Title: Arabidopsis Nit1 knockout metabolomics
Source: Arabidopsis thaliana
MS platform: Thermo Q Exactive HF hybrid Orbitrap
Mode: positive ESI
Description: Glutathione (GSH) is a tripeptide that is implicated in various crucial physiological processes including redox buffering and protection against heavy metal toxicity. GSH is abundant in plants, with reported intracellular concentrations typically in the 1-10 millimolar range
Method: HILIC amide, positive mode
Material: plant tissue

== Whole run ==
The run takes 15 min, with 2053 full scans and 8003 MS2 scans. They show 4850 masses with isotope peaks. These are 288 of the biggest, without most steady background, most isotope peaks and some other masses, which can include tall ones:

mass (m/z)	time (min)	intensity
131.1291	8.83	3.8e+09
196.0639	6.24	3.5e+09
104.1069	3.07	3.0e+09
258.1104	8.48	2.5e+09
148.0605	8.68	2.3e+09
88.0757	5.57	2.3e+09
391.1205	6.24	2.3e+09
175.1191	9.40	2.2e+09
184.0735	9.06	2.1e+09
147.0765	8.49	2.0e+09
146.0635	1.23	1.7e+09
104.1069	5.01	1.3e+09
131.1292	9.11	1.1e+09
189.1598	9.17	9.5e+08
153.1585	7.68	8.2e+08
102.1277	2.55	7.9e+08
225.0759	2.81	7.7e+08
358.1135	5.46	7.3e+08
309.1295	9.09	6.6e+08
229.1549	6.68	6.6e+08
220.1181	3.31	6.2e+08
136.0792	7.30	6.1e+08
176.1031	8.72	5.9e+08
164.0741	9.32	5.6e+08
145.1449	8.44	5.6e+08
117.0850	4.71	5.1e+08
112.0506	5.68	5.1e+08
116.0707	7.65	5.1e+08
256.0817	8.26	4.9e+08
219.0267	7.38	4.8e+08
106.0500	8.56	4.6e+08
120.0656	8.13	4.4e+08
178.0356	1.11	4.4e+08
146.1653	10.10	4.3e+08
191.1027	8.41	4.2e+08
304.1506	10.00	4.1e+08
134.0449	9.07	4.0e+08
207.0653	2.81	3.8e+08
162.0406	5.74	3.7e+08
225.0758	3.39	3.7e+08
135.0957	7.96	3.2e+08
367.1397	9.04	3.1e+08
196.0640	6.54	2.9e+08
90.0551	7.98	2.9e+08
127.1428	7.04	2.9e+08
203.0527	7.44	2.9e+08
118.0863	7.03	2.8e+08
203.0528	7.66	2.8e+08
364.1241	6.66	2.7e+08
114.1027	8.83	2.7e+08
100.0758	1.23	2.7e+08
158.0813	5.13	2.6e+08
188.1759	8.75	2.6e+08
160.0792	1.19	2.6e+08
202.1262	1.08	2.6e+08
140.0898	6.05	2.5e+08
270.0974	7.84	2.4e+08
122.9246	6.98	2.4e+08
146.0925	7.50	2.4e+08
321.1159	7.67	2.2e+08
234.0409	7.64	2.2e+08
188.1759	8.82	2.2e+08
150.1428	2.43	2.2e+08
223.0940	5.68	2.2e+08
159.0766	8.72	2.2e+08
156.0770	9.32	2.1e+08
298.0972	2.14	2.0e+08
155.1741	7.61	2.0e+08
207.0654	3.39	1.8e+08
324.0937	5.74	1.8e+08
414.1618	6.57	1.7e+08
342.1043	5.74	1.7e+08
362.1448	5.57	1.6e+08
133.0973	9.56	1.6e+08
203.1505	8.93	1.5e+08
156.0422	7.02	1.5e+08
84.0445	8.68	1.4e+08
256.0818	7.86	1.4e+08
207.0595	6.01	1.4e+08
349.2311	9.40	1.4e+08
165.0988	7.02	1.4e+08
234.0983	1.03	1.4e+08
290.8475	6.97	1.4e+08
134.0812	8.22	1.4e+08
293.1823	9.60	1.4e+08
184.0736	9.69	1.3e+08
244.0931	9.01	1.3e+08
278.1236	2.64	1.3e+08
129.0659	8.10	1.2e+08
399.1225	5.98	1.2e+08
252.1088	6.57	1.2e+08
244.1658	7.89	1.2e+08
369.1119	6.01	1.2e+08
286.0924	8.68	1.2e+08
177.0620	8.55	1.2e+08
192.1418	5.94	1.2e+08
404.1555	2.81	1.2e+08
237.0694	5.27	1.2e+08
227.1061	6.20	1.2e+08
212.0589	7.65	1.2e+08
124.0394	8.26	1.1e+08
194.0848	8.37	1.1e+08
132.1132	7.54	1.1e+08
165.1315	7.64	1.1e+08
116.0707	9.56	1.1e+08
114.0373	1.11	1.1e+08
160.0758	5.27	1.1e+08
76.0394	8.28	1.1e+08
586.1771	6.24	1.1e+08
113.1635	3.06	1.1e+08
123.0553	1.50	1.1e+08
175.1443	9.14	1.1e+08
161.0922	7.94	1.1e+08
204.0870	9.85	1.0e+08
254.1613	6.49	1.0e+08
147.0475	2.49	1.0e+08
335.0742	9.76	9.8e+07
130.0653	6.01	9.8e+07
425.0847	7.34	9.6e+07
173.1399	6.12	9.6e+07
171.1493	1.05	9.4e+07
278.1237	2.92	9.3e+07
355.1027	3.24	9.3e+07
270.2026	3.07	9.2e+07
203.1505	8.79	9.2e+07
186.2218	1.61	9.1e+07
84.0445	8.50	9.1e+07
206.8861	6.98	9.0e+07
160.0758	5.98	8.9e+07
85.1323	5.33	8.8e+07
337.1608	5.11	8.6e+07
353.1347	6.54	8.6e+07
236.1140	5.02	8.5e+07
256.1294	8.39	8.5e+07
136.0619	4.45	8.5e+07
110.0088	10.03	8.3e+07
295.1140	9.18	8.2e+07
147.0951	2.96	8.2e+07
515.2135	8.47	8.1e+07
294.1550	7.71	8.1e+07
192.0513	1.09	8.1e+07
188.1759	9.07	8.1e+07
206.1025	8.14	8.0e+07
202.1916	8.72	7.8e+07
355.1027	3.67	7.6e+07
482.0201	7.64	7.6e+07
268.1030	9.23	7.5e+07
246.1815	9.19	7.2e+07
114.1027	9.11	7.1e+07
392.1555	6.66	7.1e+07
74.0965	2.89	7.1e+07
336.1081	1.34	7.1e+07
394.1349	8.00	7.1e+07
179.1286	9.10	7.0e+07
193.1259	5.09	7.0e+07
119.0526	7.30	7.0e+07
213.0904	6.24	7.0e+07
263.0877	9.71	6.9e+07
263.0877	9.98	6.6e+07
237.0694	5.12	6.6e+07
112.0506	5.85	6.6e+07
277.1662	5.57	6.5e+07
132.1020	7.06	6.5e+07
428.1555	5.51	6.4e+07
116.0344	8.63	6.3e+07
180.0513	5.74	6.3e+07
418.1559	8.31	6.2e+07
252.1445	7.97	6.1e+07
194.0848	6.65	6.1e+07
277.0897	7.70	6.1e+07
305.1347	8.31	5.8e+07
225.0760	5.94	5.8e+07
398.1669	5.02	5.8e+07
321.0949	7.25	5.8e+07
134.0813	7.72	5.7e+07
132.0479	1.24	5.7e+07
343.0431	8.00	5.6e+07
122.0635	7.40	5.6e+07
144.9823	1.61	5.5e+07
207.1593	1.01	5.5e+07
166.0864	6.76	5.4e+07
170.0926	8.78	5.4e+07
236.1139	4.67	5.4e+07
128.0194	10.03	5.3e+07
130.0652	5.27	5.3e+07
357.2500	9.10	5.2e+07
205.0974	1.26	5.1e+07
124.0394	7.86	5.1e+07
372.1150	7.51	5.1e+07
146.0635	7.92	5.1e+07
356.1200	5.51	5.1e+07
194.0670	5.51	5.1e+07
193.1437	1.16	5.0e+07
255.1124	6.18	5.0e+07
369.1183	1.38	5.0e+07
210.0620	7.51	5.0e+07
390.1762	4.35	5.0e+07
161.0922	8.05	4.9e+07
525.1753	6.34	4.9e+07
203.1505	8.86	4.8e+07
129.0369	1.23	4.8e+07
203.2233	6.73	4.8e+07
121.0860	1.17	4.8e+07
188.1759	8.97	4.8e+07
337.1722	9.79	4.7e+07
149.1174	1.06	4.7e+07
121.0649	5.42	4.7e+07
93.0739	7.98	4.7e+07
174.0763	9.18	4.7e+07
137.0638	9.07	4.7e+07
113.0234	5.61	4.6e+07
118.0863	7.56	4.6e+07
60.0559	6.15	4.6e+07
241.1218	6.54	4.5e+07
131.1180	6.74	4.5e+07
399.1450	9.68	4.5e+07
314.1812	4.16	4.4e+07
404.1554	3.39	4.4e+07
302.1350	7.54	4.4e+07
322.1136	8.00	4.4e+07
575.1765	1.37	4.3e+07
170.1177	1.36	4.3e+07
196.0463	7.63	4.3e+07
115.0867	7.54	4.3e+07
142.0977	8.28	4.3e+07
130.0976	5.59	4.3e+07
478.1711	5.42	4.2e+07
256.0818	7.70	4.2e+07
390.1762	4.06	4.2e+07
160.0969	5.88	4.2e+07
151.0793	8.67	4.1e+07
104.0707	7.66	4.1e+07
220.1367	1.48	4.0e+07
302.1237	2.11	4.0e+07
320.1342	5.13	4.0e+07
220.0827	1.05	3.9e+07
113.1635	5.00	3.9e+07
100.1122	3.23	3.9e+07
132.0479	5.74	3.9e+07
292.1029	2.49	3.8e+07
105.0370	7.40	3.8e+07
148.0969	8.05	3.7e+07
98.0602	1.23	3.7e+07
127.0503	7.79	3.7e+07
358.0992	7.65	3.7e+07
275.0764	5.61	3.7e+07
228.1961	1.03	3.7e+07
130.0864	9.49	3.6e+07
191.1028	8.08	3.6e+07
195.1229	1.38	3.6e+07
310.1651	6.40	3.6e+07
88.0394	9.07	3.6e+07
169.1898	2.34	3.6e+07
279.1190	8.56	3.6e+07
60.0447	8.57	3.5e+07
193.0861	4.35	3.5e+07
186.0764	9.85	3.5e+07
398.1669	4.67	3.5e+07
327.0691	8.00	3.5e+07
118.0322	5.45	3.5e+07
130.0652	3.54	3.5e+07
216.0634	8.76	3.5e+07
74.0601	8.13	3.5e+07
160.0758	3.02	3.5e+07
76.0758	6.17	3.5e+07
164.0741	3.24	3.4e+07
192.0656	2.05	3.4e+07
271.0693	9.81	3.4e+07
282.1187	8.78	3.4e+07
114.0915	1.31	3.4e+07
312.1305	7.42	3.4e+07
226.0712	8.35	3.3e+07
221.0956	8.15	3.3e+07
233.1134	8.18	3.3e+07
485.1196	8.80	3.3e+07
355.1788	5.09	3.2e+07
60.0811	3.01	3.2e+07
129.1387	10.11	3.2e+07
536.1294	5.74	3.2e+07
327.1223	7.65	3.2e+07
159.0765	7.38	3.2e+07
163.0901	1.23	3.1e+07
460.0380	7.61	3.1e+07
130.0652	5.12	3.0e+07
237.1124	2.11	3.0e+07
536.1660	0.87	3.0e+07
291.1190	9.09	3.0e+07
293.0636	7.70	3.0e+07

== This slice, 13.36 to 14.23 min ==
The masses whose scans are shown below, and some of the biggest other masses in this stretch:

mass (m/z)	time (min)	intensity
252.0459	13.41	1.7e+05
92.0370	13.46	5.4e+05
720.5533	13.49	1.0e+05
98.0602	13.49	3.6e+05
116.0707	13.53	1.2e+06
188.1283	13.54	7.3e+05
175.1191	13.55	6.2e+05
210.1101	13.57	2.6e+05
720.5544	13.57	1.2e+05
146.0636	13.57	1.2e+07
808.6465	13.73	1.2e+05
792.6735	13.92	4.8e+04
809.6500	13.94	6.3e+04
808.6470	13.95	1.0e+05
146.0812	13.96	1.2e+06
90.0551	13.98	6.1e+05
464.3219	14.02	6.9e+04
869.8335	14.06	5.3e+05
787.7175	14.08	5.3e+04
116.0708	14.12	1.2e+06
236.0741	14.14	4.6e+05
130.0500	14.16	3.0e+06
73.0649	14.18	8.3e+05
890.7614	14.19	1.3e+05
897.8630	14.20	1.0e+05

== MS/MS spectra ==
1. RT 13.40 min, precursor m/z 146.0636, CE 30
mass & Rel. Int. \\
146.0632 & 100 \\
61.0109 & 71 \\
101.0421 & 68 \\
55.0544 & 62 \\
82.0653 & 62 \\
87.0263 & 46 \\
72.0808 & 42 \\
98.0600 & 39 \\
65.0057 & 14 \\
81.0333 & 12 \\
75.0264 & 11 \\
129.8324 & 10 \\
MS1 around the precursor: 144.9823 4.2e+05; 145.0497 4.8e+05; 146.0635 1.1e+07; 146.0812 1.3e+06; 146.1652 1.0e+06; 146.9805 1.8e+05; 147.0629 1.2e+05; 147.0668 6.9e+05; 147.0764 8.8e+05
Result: Composition C6H12NOS+; not identified further. (p = 1.00). Class: Sulfoxides.
Assigned peaks:
  55.0544 C4H7+ loss of C2H5NOS
  61.0109 C2H5S+ loss of C4H7NO
  65.0057 CH5OS+ loss of C5H7N
  72.0808 C4H10N+ loss of C2H2OS
  75.0264 C3H7S+ loss of C3H5NO
  81.0333 C5H5O+
  82.0653 C5H8N+ loss of CH4OS
  87.0263 C4H7S+ loss of C2H5NO
  98.0600 C5H8NO+ loss of CH4S
  101.0421 C5H9S+ loss of CH3NO
  146.0632 precursor

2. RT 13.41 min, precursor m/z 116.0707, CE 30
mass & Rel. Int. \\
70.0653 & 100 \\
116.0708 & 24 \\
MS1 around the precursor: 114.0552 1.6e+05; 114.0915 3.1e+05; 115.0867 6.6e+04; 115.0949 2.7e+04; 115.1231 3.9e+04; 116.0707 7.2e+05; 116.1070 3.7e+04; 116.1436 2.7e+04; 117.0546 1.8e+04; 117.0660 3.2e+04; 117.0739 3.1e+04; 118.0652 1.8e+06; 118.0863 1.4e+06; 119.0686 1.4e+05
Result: Composition C5H10NO2+; not identified further. May be an in-source fragment. (p = 1.00).
Assigned peaks:
  70.0653 C4H8N+ loss of CH2O2
  116.0708 precursor

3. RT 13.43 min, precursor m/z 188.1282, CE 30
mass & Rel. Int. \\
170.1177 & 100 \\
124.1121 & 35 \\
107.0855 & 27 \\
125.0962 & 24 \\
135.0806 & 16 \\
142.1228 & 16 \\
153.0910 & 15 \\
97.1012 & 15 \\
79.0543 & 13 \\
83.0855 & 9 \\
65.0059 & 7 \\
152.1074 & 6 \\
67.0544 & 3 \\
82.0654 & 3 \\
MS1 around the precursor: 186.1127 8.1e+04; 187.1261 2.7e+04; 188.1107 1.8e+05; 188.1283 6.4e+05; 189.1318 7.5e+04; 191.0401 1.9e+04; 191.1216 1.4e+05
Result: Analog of Azelaic acid (O=C(O)CCCCCCCC(=O)O); mass difference -0.9840, +HN -O. That gives C9H17NO3 ([M+H]+). The formula is firmer than the structure.
Assigned peaks:
  67.0544 C5H7+
  79.0543 C6H7+
  82.0654 C5H8N+
  83.0855 C6H11+
  97.1012 C7H13+ loss of C2H5NO3
  107.0855 C8H11+
  124.1121 C8H14N+ loss of CH2O2 + H2O
  125.0962 C8H13O+ loss of CH5NO2
  135.0806 C9H11O+ loss of 2 H2O + NH3
  142.1228 C8H16NO+ loss of CH2O2
  152.1074 C9H14NO+ loss of 2 H2O
  153.0910 C9H13O2+ loss of H2O + NH3
  170.1177 C9H16NO2+ loss of H2O

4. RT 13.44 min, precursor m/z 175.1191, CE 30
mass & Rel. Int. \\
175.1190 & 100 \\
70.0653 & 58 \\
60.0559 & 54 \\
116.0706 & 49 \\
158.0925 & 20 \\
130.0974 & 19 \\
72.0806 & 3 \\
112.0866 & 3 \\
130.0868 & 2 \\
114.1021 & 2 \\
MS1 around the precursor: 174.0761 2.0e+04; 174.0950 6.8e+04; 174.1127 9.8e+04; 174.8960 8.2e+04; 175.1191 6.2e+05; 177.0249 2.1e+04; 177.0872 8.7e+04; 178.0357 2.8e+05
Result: C6H14N4O2, seen as [M+H]+. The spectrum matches Arginine, NC(N)=NCCCC(N)C(=O)O (MSI level 2).
Assigned peaks:
  70.0653 C4H8N+
  72.0806 C4H10N+
  112.0866 C5H10N3+ loss of CH5NO2
  114.1021 C5H12N3+ loss of CH3NO2
  116.0706 C5H10NO2+ from *CCCC(N)C(=O)O
  130.0974 C5H12N3O+ loss of CH3NO
  158.0925 C6H12N3O2+ loss of NH3
  175.1190 precursor

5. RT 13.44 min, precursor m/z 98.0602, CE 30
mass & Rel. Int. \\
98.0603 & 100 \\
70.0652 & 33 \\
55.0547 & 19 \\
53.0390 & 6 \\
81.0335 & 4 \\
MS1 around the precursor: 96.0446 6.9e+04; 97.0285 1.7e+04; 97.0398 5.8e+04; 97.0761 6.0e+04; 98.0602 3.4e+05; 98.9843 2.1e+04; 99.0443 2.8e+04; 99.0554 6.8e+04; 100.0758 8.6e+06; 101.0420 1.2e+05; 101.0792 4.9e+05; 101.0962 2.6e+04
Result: Composition C5H8NO+; not identified further. May be an in-source fragment. (p = 1.00).
Assigned peaks:
  53.0390 C4H5+ loss of CH3NO
  55.0547 C4H7+ loss of HNCO
  70.0652 C4H8N+ loss of CO
  81.0335 C5H5O+ loss of NH3
  98.0603 precursor

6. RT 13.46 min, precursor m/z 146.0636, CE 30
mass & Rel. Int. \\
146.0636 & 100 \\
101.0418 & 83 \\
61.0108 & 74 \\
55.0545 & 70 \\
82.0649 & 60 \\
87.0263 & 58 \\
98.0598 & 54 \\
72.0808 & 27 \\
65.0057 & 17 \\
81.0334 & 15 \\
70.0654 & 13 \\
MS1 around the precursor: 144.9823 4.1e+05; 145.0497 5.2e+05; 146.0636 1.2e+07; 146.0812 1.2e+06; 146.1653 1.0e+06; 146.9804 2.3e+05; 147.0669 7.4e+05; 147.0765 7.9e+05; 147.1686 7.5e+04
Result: Composition C6H12NOS+; not identified further. (p = 1.00).
Assigned peaks:
  55.0545 C4H7+ loss of C2H5NOS
  61.0108 C2H5S+ loss of C4H7NO
  65.0057 CH5OS+ loss of C5H7N
  70.0654 C4H8N+ loss of C2H4OS
  72.0808 C4H10N+ loss of C2H2OS
  81.0334 C5H5O+
  82.0649 C5H8N+ loss of CH4OS
  87.0263 C4H7S+ loss of C2H5NO
  98.0598 C5H8NO+ loss of CH4S
  101.0418 C5H9S+ loss of CH3NO
  146.0636 precursor

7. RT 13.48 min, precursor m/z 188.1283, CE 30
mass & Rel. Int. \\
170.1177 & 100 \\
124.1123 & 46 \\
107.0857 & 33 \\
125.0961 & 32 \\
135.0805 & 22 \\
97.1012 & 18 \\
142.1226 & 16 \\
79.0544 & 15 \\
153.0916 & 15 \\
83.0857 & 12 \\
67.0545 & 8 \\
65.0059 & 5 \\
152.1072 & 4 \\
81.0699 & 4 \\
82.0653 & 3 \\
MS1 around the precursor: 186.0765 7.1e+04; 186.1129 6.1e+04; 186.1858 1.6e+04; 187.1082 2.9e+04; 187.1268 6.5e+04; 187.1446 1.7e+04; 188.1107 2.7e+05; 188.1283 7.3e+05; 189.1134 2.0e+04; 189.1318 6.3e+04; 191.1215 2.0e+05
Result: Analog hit: Azelaic acid | O=C(O)CCCCCCCC(=O)O | [M+H]+ | delta -0.9840 | +HN -O. Formula C9H17NO3, [M+H]+. The link is tentative.
Assigned peaks:
  67.0545 C5H7+
  79.0544 C6H7+
  81.0699 C6H9+
  82.0653 C5H8N+
  83.0857 C6H11+
  97.1012 C7H13+ loss of C2H5NO3
  107.0857 C8H11+
  124.1123 C8H14N+ loss of CH2O2 + H2O
  125.0961 C8H13O+ loss of CH5NO2
  135.0805 C9H11O+ loss of 2 H2O + NH3
  142.1226 C8H16NO+ loss of CH2O2
  152.1072 C9H14NO+ loss of 2 H2O
  153.0916 C9H13O2+ loss of H2O + NH3
  170.1177 C9H16NO2+ loss of H2O

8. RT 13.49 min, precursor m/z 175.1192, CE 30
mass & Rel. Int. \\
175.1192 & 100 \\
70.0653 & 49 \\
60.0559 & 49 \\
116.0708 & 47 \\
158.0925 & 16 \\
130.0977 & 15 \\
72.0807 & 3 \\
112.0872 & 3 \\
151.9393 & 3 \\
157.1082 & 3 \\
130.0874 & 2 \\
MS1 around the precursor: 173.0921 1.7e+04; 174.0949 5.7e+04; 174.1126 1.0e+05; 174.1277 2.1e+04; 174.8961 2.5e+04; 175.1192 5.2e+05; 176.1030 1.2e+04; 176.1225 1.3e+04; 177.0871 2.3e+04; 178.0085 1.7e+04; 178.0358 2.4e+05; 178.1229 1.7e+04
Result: [M+H]+, C6H14N4O2, NC(N)=NCCCC(N)C(=O)O, Arginine [level 2].
Assigned peaks:
  70.0653 C4H8N+
  72.0807 C4H10N+
  112.0872 C5H10N3+ loss of CH5NO2
  116.0708 C5H10NO2+ from *CCCC(N)C(=O)O
  130.0977 C5H12N3O+ loss of CH3NO
  157.1082 C6H13N4O+ loss of H2O
  158.0925 C6H12N3O2+ loss of NH3
  175.1192 precursor

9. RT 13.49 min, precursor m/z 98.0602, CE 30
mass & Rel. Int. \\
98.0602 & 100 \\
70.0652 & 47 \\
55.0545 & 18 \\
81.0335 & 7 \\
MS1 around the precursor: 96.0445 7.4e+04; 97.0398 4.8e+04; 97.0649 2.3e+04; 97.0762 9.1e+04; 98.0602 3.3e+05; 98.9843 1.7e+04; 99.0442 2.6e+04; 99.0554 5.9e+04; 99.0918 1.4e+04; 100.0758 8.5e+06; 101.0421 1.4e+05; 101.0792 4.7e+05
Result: Composition C5H8NO+; not identified further. May be an in-source fragment. (p = 1.00).
Assigned peaks:
  55.0545 C4H7+ loss of HNCO
  70.0652 C4H8N+ loss of CO
  81.0335 C5H5O+ loss of NH3
  98.0602 precursor

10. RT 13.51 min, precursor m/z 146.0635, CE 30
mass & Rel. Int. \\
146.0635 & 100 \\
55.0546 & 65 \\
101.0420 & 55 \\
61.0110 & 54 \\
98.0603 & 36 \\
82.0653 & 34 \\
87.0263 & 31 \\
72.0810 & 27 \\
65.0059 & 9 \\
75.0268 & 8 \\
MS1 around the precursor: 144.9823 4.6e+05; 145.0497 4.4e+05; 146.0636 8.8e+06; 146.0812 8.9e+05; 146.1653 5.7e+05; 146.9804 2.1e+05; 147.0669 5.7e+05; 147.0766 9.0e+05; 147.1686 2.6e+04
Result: Composition C6H12NOS+; not identified further. (p = 1.00).
Assigned peaks:
  55.0546 C4H7+ loss of C2H5NOS
  61.0110 C2H5S+ loss of C4H7NO
  65.0059 CH5OS+ loss of C5H7N
  72.0810 C4H10N+ loss of C2H2OS
  75.0268 C3H7S+ loss of C3H5NO
  82.0653 C5H8N+ loss of CH4OS
  87.0263 C4H7S+ loss of C2H5NO
  98.0603 C5H8NO+ loss of CH4S
  101.0420 C5H9S+ loss of CH3NO
  146.0635 precursor

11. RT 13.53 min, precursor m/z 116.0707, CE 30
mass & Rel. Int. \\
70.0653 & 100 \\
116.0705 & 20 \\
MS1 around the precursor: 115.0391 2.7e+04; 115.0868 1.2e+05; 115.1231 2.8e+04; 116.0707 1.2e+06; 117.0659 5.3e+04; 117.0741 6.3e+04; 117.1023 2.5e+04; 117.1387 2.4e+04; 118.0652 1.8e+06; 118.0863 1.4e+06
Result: Composition C5H10NO2+; not identified further. May be an in-source fragment. (p = 1.00).
Assigned peaks:
  70.0653 C4H8N+ loss of CH2O2
  116.0705 precursor

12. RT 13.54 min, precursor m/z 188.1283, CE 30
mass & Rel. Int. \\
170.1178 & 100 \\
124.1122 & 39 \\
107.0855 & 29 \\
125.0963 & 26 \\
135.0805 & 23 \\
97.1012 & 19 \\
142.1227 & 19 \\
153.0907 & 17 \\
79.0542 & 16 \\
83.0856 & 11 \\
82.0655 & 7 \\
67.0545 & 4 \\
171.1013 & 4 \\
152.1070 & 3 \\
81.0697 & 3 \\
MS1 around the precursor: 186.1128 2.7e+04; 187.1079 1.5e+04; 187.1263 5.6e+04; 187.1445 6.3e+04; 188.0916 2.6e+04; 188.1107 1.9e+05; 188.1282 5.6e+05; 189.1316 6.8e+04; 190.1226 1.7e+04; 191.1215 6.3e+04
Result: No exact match. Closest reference: Azelaic acid, O=C(O)CCCCCCCC(=O)O ([M+H]+ 189.1121), shifted by -0.9840 (+HN -O). So [M+H]+ of C9H17NO3. Treat the relationship as a lead only.
Assigned peaks:
  67.0545 C5H7+
  79.0542 C6H7+
  81.0697 C6H9+
  82.0655 C5H8N+
  83.0856 C6H11+
  97.1012 C7H13+ loss of C2H5NO3
  107.0855 C8H11+
  124.1122 C8H14N+ loss of CH2O2 + H2O
  125.0963 C8H13O+ loss of CH5NO2
  135.0805 C9H11O+ loss of 2 H2O + NH3
  142.1227 C8H16NO+ loss of CH2O2
  152.1070 C9H14NO+ loss of 2 H2O
  153.0907 C9H13O2+ loss of H2O + NH3
  170.1178 C9H16NO2+ loss of H2O
  171.1013 C9H15O3+ loss of NH3

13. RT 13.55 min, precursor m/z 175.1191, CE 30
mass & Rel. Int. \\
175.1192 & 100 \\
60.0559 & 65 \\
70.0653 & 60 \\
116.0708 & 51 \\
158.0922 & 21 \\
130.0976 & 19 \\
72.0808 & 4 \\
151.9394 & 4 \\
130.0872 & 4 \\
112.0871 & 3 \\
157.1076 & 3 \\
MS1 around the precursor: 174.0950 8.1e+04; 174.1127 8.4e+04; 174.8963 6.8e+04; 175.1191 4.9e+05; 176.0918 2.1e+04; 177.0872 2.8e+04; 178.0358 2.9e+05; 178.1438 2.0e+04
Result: Arginine, C6H14N4O2, [M+H]+, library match (level 2). SMILES NC(N)=NCCCC(N)C(=O)O.
Assigned peaks:
  70.0653 C4H8N+
  72.0808 C4H10N+
  112.0871 C5H10N3+ loss of CH5NO2
  116.0708 C5H10NO2+ from *CCCC(N)C(=O)O
  130.0976 C5H12N3O+ loss of CH3NO
  157.1076 C6H13N4O+ loss of H2O
  158.0922 C6H12N3O2+ loss of NH3
  175.1192 precursor

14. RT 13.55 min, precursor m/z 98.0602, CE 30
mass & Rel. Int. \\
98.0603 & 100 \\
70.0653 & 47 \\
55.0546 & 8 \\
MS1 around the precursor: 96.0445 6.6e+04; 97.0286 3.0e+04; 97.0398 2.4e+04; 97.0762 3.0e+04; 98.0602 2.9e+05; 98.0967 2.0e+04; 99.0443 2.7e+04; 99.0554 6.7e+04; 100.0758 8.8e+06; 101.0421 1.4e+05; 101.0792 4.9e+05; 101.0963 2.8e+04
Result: Composition C5H8NO+; not identified further. May be an in-source fragment. (p = 1.00).
Assigned peaks:
  55.0546 C4H7+ loss of HNCO
  70.0653 C4H8N+ loss of CO
  98.0603 precursor

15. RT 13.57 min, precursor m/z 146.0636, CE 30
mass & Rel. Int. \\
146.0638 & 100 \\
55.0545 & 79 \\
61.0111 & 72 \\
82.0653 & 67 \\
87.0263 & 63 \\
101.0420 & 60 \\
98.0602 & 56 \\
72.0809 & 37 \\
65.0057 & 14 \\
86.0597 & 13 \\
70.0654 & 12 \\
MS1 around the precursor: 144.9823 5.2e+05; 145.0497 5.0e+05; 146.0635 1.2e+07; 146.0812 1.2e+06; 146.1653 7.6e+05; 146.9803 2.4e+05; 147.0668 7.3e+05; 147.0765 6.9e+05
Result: Composition C6H12NOS+; not identified further. (p = 1.00). Class: Sulfoxides.
Assigned peaks:
  55.0545 C4H7+ loss of C2H5NOS
  61.0111 C2H5S+ loss of C4H7NO
  65.0057 CH5OS+ loss of C5H7N
  70.0654 C4H8N+ loss of C2H4OS
  72.0809 C4H10N+ loss of C2H2OS
  82.0653 C5H8N+ loss of CH4OS
  86.0597 C4H8NO+ loss of C2H4S
  87.0263 C4H7S+ loss of C2H5NO
  98.0602 C5H8NO+ loss of CH4S
  101.0420 C5H9S+ loss of CH3NO
  146.0638 precursor

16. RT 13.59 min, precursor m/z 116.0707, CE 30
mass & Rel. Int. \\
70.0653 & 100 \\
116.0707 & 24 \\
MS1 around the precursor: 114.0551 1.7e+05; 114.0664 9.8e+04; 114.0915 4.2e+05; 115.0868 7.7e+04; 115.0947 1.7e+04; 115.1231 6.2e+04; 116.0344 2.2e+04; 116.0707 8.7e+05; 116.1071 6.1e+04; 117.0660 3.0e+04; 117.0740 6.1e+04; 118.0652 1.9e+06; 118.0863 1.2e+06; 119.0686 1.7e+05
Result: Composition C5H10NO2+; not identified further. (p = 1.00). Class: Carboxylic acids and derivatives. May be an in-source fragment.
Assigned peaks:
  70.0653 C4H8N+ loss of CH2O2
  116.0707 precursor

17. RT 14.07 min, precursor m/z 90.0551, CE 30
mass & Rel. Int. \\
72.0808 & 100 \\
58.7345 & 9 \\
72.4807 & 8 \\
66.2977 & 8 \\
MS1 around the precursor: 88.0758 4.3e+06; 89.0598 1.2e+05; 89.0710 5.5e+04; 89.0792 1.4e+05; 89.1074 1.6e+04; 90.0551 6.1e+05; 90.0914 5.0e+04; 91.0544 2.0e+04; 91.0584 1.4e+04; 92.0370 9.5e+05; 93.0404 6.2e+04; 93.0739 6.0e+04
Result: Composition C3H8NO2+; not identified further. A better scan would help confirm this. Much of the strong signal is not assigned to this ion.

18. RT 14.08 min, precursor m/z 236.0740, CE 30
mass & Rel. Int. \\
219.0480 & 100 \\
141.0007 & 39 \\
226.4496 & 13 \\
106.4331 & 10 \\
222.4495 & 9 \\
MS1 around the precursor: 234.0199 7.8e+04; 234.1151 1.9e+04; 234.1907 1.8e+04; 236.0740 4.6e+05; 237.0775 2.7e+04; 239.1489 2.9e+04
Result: Best structure, with high confidence: Diphenylsulfone, O=S(=O)(c1ccccc1)c1ccccc1 (C12H10O2S, [M+NH4]+). (p = 0.95).
Assigned peaks:
  141.0007 C6H5O2S+ from *S(=O)(=O)c1ccccc1
  219.0480 C12H11O2S+ loss of NH3
Possible structures for C12H10O2S [M+NH4]+ (probability):
  Diphenylsulfone, O=S(=O)(c1ccccc1)c1ccccc1: 0.95
  other: 0.05

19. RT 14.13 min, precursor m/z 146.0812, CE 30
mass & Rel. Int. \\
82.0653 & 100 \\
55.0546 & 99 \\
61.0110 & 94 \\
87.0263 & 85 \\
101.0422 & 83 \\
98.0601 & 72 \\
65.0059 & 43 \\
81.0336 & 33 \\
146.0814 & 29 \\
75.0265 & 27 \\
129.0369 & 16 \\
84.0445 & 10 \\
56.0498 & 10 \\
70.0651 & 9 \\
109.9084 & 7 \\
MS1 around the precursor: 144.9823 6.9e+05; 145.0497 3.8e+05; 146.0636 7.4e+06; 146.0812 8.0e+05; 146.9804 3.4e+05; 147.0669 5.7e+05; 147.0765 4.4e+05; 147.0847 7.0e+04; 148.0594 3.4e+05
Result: Tentatively N-Isobutyrylglycine, CC(C)C(=O)NCC(=O)O or a related isomer (C6H11NO3, [M+H]+). The spectrum may be mixed.

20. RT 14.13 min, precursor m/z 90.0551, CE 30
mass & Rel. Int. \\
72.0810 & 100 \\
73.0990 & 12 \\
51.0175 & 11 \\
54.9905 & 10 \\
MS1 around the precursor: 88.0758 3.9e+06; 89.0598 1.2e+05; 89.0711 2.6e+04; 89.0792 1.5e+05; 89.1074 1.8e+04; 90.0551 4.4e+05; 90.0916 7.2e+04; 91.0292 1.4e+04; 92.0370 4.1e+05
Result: Tentative composition C3H8NO2+. Much of the strong signal is not assigned to this ion.

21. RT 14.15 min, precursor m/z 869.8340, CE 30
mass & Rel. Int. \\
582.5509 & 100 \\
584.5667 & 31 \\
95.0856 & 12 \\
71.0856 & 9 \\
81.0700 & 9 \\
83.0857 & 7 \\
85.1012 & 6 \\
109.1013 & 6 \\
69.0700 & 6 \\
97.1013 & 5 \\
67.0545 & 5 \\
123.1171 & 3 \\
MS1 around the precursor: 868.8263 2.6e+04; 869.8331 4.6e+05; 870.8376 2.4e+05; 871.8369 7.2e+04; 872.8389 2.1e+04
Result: Small ions: 109.1013 C8H13+, 97.1013 C7H13+, 95.0856 C7H11+, 85.1012 C6H13+, 83.0857 C6H11+, 81.0700 C6H9+, 71.0856 C5H11+, 69.0700 C5H9+.

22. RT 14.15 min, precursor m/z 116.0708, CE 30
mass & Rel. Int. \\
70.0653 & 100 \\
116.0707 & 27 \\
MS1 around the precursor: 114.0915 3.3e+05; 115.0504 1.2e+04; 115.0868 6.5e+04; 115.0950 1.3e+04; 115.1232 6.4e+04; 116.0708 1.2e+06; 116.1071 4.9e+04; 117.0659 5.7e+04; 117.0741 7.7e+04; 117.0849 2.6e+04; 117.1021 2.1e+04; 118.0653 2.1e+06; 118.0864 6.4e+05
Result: [M+H]+ of C5H9NO2, probably Proline, O=C(O)C1CCCN1. A better scan would help confirm this. (p = 0.89).
Assigned peaks:
  70.0653 C4H8N+ pyrrolinium (proline/pyrrolidine immonium)
  116.0707 precursor
Possible structures for C5H9NO2 [M+H]+ (probability):
  Proline, O=C(O)C1CCCN1: 0.89
  other: 0.11

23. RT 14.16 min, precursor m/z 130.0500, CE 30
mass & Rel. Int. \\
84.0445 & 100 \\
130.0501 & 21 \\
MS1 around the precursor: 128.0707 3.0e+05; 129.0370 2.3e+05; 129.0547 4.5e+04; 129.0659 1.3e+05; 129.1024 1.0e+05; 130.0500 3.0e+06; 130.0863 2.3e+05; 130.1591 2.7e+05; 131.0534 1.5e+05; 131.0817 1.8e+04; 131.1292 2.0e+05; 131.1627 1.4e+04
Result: Ion C5H8NO3+, likely [M+H]+ of C5H7NO3; structure open. (p = 0.71).
Assigned peaks:
  84.0445 C4H6NO+ loss of CH2O2
  130.0501 precursor
Possible structures for C5H7NO3 [M+H]+ (probability):
  Pyroglutamic acid, O=C1CCC(C(=O)O)N1: 0.30
  other: 0.70

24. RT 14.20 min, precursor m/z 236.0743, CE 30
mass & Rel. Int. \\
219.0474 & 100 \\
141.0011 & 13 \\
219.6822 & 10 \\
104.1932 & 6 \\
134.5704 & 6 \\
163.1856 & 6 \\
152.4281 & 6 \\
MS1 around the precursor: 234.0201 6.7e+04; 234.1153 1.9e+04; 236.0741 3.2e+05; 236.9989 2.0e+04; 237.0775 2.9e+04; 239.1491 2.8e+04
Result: Tentative composition C12H14NO2S+. (p = 0.71).
Assigned peaks:
  141.0011 C6H5O2S+ loss of C6H9N
  219.0474 C12H11O2S+ loss of NH3

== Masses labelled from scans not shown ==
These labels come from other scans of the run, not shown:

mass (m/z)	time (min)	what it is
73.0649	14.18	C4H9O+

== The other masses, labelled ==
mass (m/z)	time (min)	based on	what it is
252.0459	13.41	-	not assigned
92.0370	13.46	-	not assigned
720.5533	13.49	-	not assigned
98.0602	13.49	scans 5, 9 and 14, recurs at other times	C5H8NO+ (perhaps background, or a peak's tail)
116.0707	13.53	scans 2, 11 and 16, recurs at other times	C5H10NO2+ (perhaps background, or a peak's tail)
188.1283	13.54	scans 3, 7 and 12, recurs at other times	probably C9H17NO3 [M+H]+ (perhaps background, or a peak's tail)
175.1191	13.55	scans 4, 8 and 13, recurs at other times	putatively Arginine, C6H14N4O2 [M+H]+ (perhaps background, or a peak's tail)
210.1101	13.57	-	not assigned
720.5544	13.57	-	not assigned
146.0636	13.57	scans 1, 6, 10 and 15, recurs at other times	C6H12NOS+ (perhaps background, or a peak's tail)
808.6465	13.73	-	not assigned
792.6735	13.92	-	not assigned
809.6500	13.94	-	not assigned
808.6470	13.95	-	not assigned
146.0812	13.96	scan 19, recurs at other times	tentatively N-Isobutyrylglycine or an isomer, C6H11NO3 [M+H]+ (the spectrum may be mixed) (perhaps background, or a peak's tail)
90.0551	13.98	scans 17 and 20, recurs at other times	probably C3H8NO2+ (the spectrum may be mixed) (perhaps background, or a peak's tail)
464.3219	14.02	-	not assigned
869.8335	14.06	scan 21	not assigned
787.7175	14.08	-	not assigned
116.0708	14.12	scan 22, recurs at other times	likely Proline, C5H9NO2 [M+H]+ (perhaps background, or a peak's tail)
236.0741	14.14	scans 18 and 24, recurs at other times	Diphenylsulfone, C12H10O2S [M+NH4]+, usually a lab contaminant (perhaps background, or a peak's tail)
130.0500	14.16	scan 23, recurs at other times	probably C5H7NO3 [M+H]+ (perhaps background, or a peak's tail)
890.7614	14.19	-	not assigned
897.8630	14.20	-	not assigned